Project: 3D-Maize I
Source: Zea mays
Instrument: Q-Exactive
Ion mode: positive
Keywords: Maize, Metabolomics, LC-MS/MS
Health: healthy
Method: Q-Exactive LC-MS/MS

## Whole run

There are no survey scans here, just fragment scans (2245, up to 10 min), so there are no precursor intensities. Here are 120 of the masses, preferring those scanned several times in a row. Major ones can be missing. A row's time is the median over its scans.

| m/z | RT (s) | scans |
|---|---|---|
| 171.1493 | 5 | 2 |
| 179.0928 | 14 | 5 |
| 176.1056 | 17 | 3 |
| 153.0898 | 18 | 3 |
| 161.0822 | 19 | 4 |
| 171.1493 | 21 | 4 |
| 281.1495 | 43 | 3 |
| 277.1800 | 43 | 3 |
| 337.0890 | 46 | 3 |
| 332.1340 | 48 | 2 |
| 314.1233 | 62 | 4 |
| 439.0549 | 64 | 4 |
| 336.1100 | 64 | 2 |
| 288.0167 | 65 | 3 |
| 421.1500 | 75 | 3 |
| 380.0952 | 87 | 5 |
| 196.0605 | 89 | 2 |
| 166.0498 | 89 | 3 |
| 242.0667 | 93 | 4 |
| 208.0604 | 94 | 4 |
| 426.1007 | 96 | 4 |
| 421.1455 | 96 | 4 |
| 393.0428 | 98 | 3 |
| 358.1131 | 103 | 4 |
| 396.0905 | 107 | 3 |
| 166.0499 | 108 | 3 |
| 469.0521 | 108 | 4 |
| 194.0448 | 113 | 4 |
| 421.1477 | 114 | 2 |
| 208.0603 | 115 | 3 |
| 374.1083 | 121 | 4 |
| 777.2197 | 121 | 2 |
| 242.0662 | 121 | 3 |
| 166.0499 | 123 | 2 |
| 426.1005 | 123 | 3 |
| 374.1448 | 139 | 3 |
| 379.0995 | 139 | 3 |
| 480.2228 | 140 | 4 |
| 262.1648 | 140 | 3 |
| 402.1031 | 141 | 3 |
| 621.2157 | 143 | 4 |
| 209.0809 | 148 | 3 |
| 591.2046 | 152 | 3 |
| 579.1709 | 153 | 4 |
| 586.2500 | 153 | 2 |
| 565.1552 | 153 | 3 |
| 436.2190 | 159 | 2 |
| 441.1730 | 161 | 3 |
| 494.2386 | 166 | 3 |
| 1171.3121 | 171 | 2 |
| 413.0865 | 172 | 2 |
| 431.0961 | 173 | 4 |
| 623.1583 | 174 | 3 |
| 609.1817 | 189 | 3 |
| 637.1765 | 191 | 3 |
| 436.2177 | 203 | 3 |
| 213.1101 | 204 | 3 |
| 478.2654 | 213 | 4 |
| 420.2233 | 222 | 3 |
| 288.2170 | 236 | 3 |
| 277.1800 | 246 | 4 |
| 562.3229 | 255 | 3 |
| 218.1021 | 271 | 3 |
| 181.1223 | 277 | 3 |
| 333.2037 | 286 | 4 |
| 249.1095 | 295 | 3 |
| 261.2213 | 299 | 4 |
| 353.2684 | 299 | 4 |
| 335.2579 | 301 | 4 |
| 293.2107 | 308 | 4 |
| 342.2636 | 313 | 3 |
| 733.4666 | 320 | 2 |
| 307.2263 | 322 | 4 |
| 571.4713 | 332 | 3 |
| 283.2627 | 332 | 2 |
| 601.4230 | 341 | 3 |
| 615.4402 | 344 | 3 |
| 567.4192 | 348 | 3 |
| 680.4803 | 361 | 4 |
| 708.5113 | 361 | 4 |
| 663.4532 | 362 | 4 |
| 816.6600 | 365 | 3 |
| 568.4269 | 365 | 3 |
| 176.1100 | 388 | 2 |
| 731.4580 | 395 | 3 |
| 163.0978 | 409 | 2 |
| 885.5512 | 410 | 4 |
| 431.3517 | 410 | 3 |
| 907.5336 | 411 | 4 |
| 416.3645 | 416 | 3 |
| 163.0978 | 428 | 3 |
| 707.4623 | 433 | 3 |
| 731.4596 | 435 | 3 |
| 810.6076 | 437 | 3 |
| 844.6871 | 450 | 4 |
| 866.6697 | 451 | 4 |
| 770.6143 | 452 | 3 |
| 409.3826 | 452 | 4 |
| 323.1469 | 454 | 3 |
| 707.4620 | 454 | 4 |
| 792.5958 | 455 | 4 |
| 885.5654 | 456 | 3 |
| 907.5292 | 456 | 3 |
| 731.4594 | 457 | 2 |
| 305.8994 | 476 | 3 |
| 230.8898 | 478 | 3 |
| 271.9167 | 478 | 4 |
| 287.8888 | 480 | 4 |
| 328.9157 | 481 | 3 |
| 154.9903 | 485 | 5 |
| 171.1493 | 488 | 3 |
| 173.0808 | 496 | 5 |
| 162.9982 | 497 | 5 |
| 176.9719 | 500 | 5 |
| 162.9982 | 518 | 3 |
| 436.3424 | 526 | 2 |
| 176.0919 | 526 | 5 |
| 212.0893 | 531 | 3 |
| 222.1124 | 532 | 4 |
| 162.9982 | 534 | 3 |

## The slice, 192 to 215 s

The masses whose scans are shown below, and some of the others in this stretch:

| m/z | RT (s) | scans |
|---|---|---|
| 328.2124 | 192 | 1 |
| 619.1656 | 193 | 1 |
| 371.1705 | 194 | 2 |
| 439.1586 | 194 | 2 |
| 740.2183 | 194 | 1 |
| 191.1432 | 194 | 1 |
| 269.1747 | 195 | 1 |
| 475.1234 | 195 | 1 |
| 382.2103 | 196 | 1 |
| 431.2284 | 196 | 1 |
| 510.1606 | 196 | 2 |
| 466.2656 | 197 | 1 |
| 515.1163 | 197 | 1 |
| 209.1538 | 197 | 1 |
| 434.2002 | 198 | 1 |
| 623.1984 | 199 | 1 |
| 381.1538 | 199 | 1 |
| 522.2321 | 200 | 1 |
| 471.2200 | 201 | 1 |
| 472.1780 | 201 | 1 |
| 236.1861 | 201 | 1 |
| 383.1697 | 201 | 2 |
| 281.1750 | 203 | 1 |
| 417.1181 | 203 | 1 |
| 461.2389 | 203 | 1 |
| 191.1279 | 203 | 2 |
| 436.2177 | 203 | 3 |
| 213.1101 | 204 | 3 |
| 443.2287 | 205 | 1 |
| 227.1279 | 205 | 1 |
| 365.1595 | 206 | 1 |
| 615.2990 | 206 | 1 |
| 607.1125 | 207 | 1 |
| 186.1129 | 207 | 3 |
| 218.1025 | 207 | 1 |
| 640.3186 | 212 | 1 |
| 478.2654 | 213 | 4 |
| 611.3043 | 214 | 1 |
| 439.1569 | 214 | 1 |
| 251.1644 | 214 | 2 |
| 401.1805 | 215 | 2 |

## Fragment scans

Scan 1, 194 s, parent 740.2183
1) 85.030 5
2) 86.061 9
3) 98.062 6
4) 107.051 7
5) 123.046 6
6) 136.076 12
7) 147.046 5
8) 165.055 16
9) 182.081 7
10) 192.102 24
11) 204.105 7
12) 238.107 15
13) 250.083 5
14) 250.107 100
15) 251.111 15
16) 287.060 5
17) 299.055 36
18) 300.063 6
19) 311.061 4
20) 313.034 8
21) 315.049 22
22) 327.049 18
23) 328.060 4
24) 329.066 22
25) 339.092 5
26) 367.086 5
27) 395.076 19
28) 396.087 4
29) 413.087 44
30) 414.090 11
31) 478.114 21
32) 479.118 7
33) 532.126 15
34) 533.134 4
Likely formula C36H37NO16 ([M+H]+, ion C36H38NO16+).
Fragment ions:
- 86.061 C4H8NO+
- 136.076 C8H10NO+
- 165.055 C9H9O3+
- 182.081 C9H12NO3+
- 192.102 C11H14NO2+
- 238.107 C12H16NO4+
- 250.107 C13H16NO4+
- 299.055 C16H11O6+
- 311.061 C10H15O11+
- 313.034 C16H9O7+
- 315.049 C16H11O7+
- 327.049 C17H11O7+
- 329.066 C17H13O7+
- 339.092 C12H19O11+
- 367.086 C13H19O12+
- 395.076 C21H15O8+
- 396.087 C24H14NO5+
- 413.087 C21H17O9+
- 478.114 C25H20NO9+
- 532.126 C28H22NO10+

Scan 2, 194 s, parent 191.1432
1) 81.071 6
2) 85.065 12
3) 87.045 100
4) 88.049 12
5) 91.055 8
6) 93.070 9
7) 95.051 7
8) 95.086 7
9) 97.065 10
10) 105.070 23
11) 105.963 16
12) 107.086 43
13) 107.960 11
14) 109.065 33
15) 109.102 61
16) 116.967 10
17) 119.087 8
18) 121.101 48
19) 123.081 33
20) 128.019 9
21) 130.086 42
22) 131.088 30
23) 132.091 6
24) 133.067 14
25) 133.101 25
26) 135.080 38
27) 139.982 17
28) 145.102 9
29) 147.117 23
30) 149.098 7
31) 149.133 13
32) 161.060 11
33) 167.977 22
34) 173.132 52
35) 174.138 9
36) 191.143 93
The ion is C13H19O+.
Candidates for C13H18O [M+H]+, with the chance of each:
- 4-(2,6,6-trimethylcyclohex-2-en-1-ylidene)but-3-en-2-one, CC(=O)C=C=C1C(C)=CCCC1(C)C (0.32)
- 4-[(E)-but-2-enylidene]-3,5,5-trimethylcyclohex-2-en-1-one, CC=CC=C1C(C)=CC(=O)CC1(C)C (0.07)
- not listed (0.61)
Fragment ions:
- 85.065 C5H9O+ (loss of C8H10)
- 91.055 C7H7+ (loss of C6H12O)
- 93.070 C7H9+ (loss of C6H10O)
- 95.086 C7H11+ (loss of C6H8O)
- 97.065 C6H9O+ (loss of C7H10)
- 105.070 C8H9+ (loss of C5H10O)
- 107.086 C8H11+ (loss of C5H8O)
- 109.065 C7H9O+ (loss of C6H10)
- 109.102 C8H13+ (loss of C5H6O)
- 121.101 C9H13+ (loss of C4H6O)
- 123.081 C8H11O+ (loss of C5H8)
- 133.101 C10H13+ (loss of C3H6O)
- 135.080 C9H11O+ (loss of C4H8)
- 145.102 C11H13+ (loss of C2H6O)
- 147.117 C11H15+ (loss of C2H4O)
- 149.133 C11H17+ (loss of C2H2O)
- 173.132 C13H17+ (loss of H2O)
- 191.143 precursor

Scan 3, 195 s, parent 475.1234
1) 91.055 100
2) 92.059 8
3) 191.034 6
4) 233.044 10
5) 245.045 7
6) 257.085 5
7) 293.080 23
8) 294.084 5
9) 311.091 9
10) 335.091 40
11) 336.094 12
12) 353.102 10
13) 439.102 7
Tentative composition C23H23O11+.
Fragment ions:
- 91.055 C7H7+
- 191.034 C10H7O4+
- 233.044 C12H9O5+
- 245.045 C13H9O5+
- 311.091 C18H15O5+ (loss of C5H8O6)
- 335.091 C20H15O5+ (loss of C3H8O6)
- 353.102 C20H17O6+ (loss of C3H6O5)
- 439.102 C23H19O9+ (loss of 2 H2O)

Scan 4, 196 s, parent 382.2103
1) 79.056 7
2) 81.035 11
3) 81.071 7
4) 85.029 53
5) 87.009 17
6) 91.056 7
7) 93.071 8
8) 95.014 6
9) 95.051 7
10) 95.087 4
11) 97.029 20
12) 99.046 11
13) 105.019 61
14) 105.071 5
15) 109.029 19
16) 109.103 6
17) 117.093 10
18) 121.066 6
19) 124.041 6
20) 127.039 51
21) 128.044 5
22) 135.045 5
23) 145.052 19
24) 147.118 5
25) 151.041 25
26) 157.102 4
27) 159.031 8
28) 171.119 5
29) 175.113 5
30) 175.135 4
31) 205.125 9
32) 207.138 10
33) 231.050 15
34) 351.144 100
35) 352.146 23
Low-mass fragments fit 127.039 C6H7O3+, 109.029 C6H5O2+, 105.019 C3H5O4+, 97.029 C5H5O2+, 85.029 C4H5O2+.

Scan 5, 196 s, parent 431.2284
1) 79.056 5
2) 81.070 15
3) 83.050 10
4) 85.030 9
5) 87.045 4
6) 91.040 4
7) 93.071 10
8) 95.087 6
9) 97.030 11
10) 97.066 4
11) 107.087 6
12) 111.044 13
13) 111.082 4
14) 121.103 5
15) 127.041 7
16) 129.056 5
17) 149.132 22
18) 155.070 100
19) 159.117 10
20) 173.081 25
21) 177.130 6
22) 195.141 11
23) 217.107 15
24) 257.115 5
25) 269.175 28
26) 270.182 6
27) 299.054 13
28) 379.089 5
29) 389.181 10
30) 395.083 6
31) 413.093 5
Tentative composition C21H35O9+.
Fragment ions:
- 81.070 C6H9+
- 83.050 C5H7O+
- 111.044 C6H7O2+
- 149.132 C11H17+
- 155.070 C8H11O3+
- 159.117 C12H15+
- 173.081 C8H13O4+
- 217.107 C10H17O5+
- 269.175 C15H25O4+ (loss of C6H10O5)
- 389.181 C18H29O9+ (loss of C3H6)

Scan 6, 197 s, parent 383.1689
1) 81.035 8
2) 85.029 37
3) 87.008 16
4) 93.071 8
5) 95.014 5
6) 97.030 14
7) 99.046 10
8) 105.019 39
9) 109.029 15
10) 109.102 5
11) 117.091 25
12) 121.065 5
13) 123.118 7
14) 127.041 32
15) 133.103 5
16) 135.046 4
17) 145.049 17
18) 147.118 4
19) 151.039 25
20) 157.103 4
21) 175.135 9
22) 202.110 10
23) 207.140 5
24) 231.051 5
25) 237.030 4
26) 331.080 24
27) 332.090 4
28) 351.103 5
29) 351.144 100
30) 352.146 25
Precursor loses CH4O to 351.144. Low-mass fragments fit 121.065 C8H9O+, 117.091 C6H13O2+, 109.029 C6H5O2+, 105.019 C3H5O4+, 87.008 C3H3O3+, 85.029 C4H5O2+.

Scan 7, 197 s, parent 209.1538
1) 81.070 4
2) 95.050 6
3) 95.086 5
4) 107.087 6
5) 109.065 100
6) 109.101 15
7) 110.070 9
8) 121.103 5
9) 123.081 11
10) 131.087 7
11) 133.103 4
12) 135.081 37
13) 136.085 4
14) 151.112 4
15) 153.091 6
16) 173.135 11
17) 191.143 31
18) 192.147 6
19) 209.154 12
Likely formula C13H20O2 ([M+H]+, ion C13H21O2+).
Fragment ions:
- 81.070 C6H9+ (loss of C7H12O2)
- 95.050 C6H7O+ (loss of C7H14O)
- 95.086 C7H11+ (loss of C6H10O2)
- 109.065 C7H9O+ (loss of C6H12O)
- 109.101 C8H13+ (loss of C5H8O2)
- 123.081 C8H11O+ (loss of C5H10O)
- 135.081 C9H11O+ (loss of C4H10O)
- 151.112 C10H15O+ (loss of C3H6O)
- 153.091 C9H13O2+ (loss of C4H8)
- 191.143 C13H19O+ (loss of H2O)
- 209.154 precursor

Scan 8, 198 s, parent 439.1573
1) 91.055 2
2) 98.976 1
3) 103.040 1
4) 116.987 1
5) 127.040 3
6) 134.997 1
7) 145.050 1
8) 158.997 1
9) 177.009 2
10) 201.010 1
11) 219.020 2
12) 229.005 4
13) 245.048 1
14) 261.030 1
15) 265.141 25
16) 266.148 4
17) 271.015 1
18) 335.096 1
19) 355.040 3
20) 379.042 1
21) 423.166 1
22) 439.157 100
Tentative composition C19H28NaO10+. A better scan would help confirm this.
Fragment ions:
- 91.055 C7H7+
- 103.040 C4H7O3+
- 127.040 C6H7O3+
- 145.050 C6H9O4+
- 265.141 C13H22NaO4+ (loss of C6H6O6)
- 335.096 C11H20NaO10+ (loss of C8H8)
- 439.157 precursor

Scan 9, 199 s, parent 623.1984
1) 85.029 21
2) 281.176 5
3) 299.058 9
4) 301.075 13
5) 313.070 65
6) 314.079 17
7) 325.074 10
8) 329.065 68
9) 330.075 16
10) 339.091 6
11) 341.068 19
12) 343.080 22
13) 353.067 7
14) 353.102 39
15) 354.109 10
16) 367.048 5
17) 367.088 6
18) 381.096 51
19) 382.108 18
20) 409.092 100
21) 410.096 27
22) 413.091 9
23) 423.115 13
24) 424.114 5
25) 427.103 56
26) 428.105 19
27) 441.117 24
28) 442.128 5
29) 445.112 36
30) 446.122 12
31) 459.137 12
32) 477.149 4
Likely formula C29H34O15 ([M+H]+, ion C29H35O15+).
Fragment ions:
- 85.029 C4H5O2+
- 281.176 C16H25O4+
- 313.070 C17H13O6+
- 314.079 C17H14O6+•
- 329.065 C17H13O7+
- 330.075 C17H14O7+•
- 341.068 C18H13O7+
- 353.067 C19H13O7+
- 353.102 C20H17O6+
- 354.109 C20H18O6+•
- 367.088 C13H19O12+
- 381.096 C21H17O7+
- 423.115 C16H23O13+
- 427.103 C22H19O9+ (loss of C7H16O6)
- 445.112 C22H21O10+ (loss of C7H14O5)
- 446.122 C22H22O10+•

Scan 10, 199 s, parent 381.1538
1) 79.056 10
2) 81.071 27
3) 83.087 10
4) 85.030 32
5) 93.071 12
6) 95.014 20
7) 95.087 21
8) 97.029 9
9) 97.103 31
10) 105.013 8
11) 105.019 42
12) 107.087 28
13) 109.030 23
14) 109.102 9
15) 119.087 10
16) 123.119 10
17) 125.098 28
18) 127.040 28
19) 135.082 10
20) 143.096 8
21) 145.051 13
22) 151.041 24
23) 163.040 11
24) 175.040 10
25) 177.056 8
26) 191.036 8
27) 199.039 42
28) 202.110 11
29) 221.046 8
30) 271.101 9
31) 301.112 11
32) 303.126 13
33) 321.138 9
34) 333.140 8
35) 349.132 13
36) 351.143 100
Tentative composition C19H25O8+.

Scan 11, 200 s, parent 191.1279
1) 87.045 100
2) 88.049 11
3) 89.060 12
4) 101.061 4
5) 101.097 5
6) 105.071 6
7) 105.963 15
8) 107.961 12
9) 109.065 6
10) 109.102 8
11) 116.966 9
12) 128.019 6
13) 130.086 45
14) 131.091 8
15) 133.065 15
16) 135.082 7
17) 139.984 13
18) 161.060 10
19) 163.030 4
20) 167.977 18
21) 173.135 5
Likely formula C9H18O4 ([M+H]+, ion C9H19O4+). Some main peaks are unassigned, so the spectrum may be mixed.

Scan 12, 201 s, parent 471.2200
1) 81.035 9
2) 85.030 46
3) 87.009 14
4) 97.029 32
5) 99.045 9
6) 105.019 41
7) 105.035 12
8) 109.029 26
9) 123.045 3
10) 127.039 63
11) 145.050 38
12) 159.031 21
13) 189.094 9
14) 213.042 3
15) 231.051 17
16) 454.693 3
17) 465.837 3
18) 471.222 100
Tentative composition C23H35O10+. Another ion of the same compound would help confirm this.
Fragment ions:
- 97.029 C5H5O2+
- 105.019 C3H5O4+
- 109.029 C6H5O2+
- 123.045 C7H7O2+
- 127.039 C6H7O3+
- 145.050 C6H9O4+
- 231.051 C9H11O7+
- 471.222 precursor

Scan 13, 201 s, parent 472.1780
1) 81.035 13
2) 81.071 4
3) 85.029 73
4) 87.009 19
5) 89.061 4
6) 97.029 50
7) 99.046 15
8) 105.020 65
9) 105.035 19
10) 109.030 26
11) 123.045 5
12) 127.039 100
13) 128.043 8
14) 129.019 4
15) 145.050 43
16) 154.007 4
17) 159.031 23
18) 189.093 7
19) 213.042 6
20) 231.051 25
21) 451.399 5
Tentative composition C16H30N3O13+.
Fragment ions:
- 85.029 C4H5O2+
- 97.029 C5H5O2+
- 123.045 C7H7O2+
- 127.039 C6H7O3+
- 129.019 C5H5O4+
- 145.050 C6H9O4+
- 159.031 C9H5NO2+•
- 231.051 C9H11O7+

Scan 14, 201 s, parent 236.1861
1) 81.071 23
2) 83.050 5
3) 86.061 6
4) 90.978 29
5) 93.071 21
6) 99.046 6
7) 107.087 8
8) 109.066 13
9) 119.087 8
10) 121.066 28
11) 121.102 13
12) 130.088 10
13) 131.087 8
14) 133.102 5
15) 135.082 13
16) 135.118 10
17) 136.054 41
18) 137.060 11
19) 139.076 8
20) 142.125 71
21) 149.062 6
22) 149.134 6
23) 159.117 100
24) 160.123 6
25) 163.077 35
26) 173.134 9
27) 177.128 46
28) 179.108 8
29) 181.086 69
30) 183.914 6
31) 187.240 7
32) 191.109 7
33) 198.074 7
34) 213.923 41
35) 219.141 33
Unknown.

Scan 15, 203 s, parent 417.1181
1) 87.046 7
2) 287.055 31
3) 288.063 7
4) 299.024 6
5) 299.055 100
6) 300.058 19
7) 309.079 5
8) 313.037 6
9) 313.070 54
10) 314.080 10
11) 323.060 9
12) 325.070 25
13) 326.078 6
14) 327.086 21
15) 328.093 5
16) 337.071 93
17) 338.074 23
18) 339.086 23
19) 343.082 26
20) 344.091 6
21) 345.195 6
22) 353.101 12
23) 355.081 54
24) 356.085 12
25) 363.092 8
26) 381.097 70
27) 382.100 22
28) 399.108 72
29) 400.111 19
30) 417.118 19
Tentatively CC1OC(c2c(O)cc(O)c3c(=O)cc(-c4ccc(O)c(O)c4)oc23)CC(O)C1O or a related isomer (C21H20O9, [M+H]+). Class: Flavonoids.
Candidates for C21H20O9 [M+H]+, with the chance of each:
- CC1OC(c2c(O)cc(O)c3c(=O)cc(-c4ccc(O)c(O)c4)oc23)CC(O)C1O (0.13)
- CC1OC(c2c(O)cc3oc(-c4ccc(O)c(O)c4)cc(=O)c3c2O)CC(O)C1O (0.04)
- not listed (0.83)
Fragment ions:
- 287.055 C15H11O6+ (loss of C6H10O3)
- 299.055 C16H11O6+ (loss of C5H10O3)
- 327.086 C18H15O6+ (loss of C3H6O3)
- 337.071 C19H13O6+
- 339.086 C19H15O6+ (loss of C2H6O3)
- 343.082 C18H15O7+ (loss of C3H6O2)
- 353.101 C20H17O6+ (loss of CH2O2 + H2O)
- 355.081 C19H15O7+ (loss of C2H6O2)
- 381.097 C21H17O7+ (loss of 2 H2O)
- 399.108 C21H19O8+ (loss of H2O)
- 417.118 precursor

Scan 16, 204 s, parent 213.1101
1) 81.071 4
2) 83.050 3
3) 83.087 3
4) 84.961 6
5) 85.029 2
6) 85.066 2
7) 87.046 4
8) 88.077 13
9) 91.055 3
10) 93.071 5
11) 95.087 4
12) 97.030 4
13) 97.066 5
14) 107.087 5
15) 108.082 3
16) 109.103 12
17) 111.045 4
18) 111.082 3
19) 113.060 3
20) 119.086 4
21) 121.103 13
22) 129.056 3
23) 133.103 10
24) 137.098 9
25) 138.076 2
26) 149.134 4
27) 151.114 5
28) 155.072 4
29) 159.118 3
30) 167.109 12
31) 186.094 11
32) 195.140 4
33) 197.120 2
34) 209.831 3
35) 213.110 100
Comes out with scan 11, and the two masses fit one molecule, C9H18O4, as [M+H]+ there and [M+Na]+ here. So this ion is probably C9H18NaO4+.

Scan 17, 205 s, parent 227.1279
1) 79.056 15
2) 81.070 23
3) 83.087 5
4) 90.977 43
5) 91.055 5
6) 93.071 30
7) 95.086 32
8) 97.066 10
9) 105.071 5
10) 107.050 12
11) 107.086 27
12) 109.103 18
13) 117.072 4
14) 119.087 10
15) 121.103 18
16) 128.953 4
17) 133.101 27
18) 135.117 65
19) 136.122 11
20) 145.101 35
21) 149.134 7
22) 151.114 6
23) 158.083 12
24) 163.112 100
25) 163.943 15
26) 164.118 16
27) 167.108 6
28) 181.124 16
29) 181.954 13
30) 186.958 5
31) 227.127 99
Likely formula C12H18O4 ([M+H]+, ion C12H19O4+). A better scan would help confirm this.
Fragment ions:
- 81.070 C6H9+ (loss of C6H10O4)
- 91.055 C7H7+ (loss of C5H12O4)
- 95.086 C7H11+ (loss of C5H8O4)
- 105.071 C8H9+ (loss of C4H10O4)
- 107.086 C8H11+ (loss of C4H8O4)
- 133.101 C10H13+ (loss of C2H6O4)
- 135.117 C10H15+ (loss of C2H4O4)
- 145.101 C11H13+
- 163.112 C11H15O+ (loss of CH2O2 + H2O)
- 227.127 precursor

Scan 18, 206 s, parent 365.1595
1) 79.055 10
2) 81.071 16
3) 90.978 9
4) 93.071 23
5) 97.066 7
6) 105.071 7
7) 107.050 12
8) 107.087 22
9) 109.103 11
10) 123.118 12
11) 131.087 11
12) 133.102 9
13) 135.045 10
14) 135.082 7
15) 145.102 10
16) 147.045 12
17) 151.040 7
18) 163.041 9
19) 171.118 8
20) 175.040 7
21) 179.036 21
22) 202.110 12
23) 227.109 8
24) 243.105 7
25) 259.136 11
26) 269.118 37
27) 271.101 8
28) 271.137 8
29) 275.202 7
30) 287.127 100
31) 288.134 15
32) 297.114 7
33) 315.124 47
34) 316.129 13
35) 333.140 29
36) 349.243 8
Likely formula C19H24O7 ([M+H]+, ion C19H25O7+).
Fragment ions:
- 79.055 C6H7+
- 81.071 C6H9+
- 97.066 C6H9O+
- 107.050 C7H7O+
- 123.118 C9H15+
- 131.087 C10H11+
- 133.102 C10H13+
- 135.045 C8H7O2+
- 145.102 C11H13+
- 175.040 C10H7O3+ (loss of C9H18O4)
- 269.118 C17H17O3+
- 287.127 C17H19O4+ (loss of C2H6O3)
- 297.114 C18H17O4+
- 315.124 C18H19O5+

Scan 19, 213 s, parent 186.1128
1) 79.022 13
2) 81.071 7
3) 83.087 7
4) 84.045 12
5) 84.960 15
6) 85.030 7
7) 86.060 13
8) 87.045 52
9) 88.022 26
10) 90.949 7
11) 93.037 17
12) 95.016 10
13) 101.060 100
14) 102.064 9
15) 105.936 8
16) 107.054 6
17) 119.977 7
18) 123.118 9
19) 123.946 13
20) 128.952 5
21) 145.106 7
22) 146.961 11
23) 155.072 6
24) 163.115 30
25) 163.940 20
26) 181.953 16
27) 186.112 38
Tentative composition C9H16NO3+.
Fragment ions:
- 84.045 C4H6NO+ (loss of C5H10O2)
- 86.060 C4H8NO+ (loss of C5H8O2)
- 87.045 C4H7O2+ (loss of C5H9NO)
- 101.060 C5H9O2+ (loss of C4H7NO)
- 186.112 precursor

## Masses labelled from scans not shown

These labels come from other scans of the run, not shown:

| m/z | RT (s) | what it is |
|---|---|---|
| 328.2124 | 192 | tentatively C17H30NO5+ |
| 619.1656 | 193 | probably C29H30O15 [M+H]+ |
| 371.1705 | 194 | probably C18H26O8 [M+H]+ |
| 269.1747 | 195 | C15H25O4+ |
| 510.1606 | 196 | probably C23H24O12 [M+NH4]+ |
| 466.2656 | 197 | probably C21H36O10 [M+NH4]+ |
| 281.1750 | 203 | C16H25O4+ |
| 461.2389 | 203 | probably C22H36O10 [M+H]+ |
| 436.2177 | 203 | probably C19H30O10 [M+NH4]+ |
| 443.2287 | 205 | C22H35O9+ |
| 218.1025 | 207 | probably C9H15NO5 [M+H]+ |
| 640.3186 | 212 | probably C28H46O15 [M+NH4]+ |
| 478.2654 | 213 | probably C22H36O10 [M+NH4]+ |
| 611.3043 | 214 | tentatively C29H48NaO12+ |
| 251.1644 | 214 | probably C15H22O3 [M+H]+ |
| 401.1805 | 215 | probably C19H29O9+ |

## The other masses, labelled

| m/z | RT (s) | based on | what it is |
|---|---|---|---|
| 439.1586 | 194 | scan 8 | tentatively C19H28NaO10+ |
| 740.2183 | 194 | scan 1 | probably C36H37NO16 [M+H]+ |
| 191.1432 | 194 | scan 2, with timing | probably [M+H-H2O]+ of the molecule that gives 209.1538 (C13H20O2) |
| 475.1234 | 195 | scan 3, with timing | probably [M+H-H2O]+ of the molecule that gives 510.1606 (C23H24O12) |
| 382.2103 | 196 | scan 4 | no label |
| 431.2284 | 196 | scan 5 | tentatively C21H35O9+ |
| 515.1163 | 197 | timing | probably [M+Na]+ of the molecule that gives 510.1606 (C23H24O12) |
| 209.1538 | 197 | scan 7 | probably C13H20O2 [M+H]+ |
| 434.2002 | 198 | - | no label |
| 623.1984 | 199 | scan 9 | probably C29H34O15 [M+H]+ |
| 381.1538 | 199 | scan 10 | tentatively C19H25O8+ |
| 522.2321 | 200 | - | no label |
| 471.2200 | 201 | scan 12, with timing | tentatively C23H35O10+, though it may just be [M+Na]+ of the molecule that gives 466.2656 (C21H36O10) |
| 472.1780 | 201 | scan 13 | tentatively C16H30N3O13+ |
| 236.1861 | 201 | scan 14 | no label |
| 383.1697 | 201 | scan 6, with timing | probably [M+H-2H2O]+ of the molecule that gives 436.2177 (C19H30O10) |
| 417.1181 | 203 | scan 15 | tentatively CC1OC(c2c(O)cc(O)c3c(=O)cc(-c4ccc(O)c(O)c4)oc23)CC(O)C1O or an isomer, C21H20O9 [M+H]+ |
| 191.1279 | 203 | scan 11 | probably C9H18O4 [M+H]+ (the spectrum may be mixed) |
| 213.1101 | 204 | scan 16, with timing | probably [M+Na]+ of the molecule that gives 191.1279 (C9H18O4) |
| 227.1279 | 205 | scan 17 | probably C12H18O4 [M+H]+ |
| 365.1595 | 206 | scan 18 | probably C19H24O7 [M+H]+ |
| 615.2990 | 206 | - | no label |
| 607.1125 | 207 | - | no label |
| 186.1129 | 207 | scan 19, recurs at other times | tentatively C9H16NO3+ (perhaps background, or a peak's tail) |
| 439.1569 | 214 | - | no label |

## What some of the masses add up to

- At 196 s, 3 masses probably come from one molecule, C23H24O12: 510.1606 [M+NH4]+, 515.1163 [M+Na]+ and 475.1234 [M+H-H2O]+.
- At 197 s, 2 masses probably come from one molecule, C13H20O2: 209.1538 [M+H]+ and 191.1432 [M+H-H2O]+.
- At 203 s, 2 masses probably come from one molecule, C9H18O4: 191.1279 [M+H]+ and 213.1101 [M+Na]+.
- At 203 s, 2 masses probably come from one molecule, C19H30O10: 436.2177 [M+NH4]+ and 383.1697 [M+H-2H2O]+.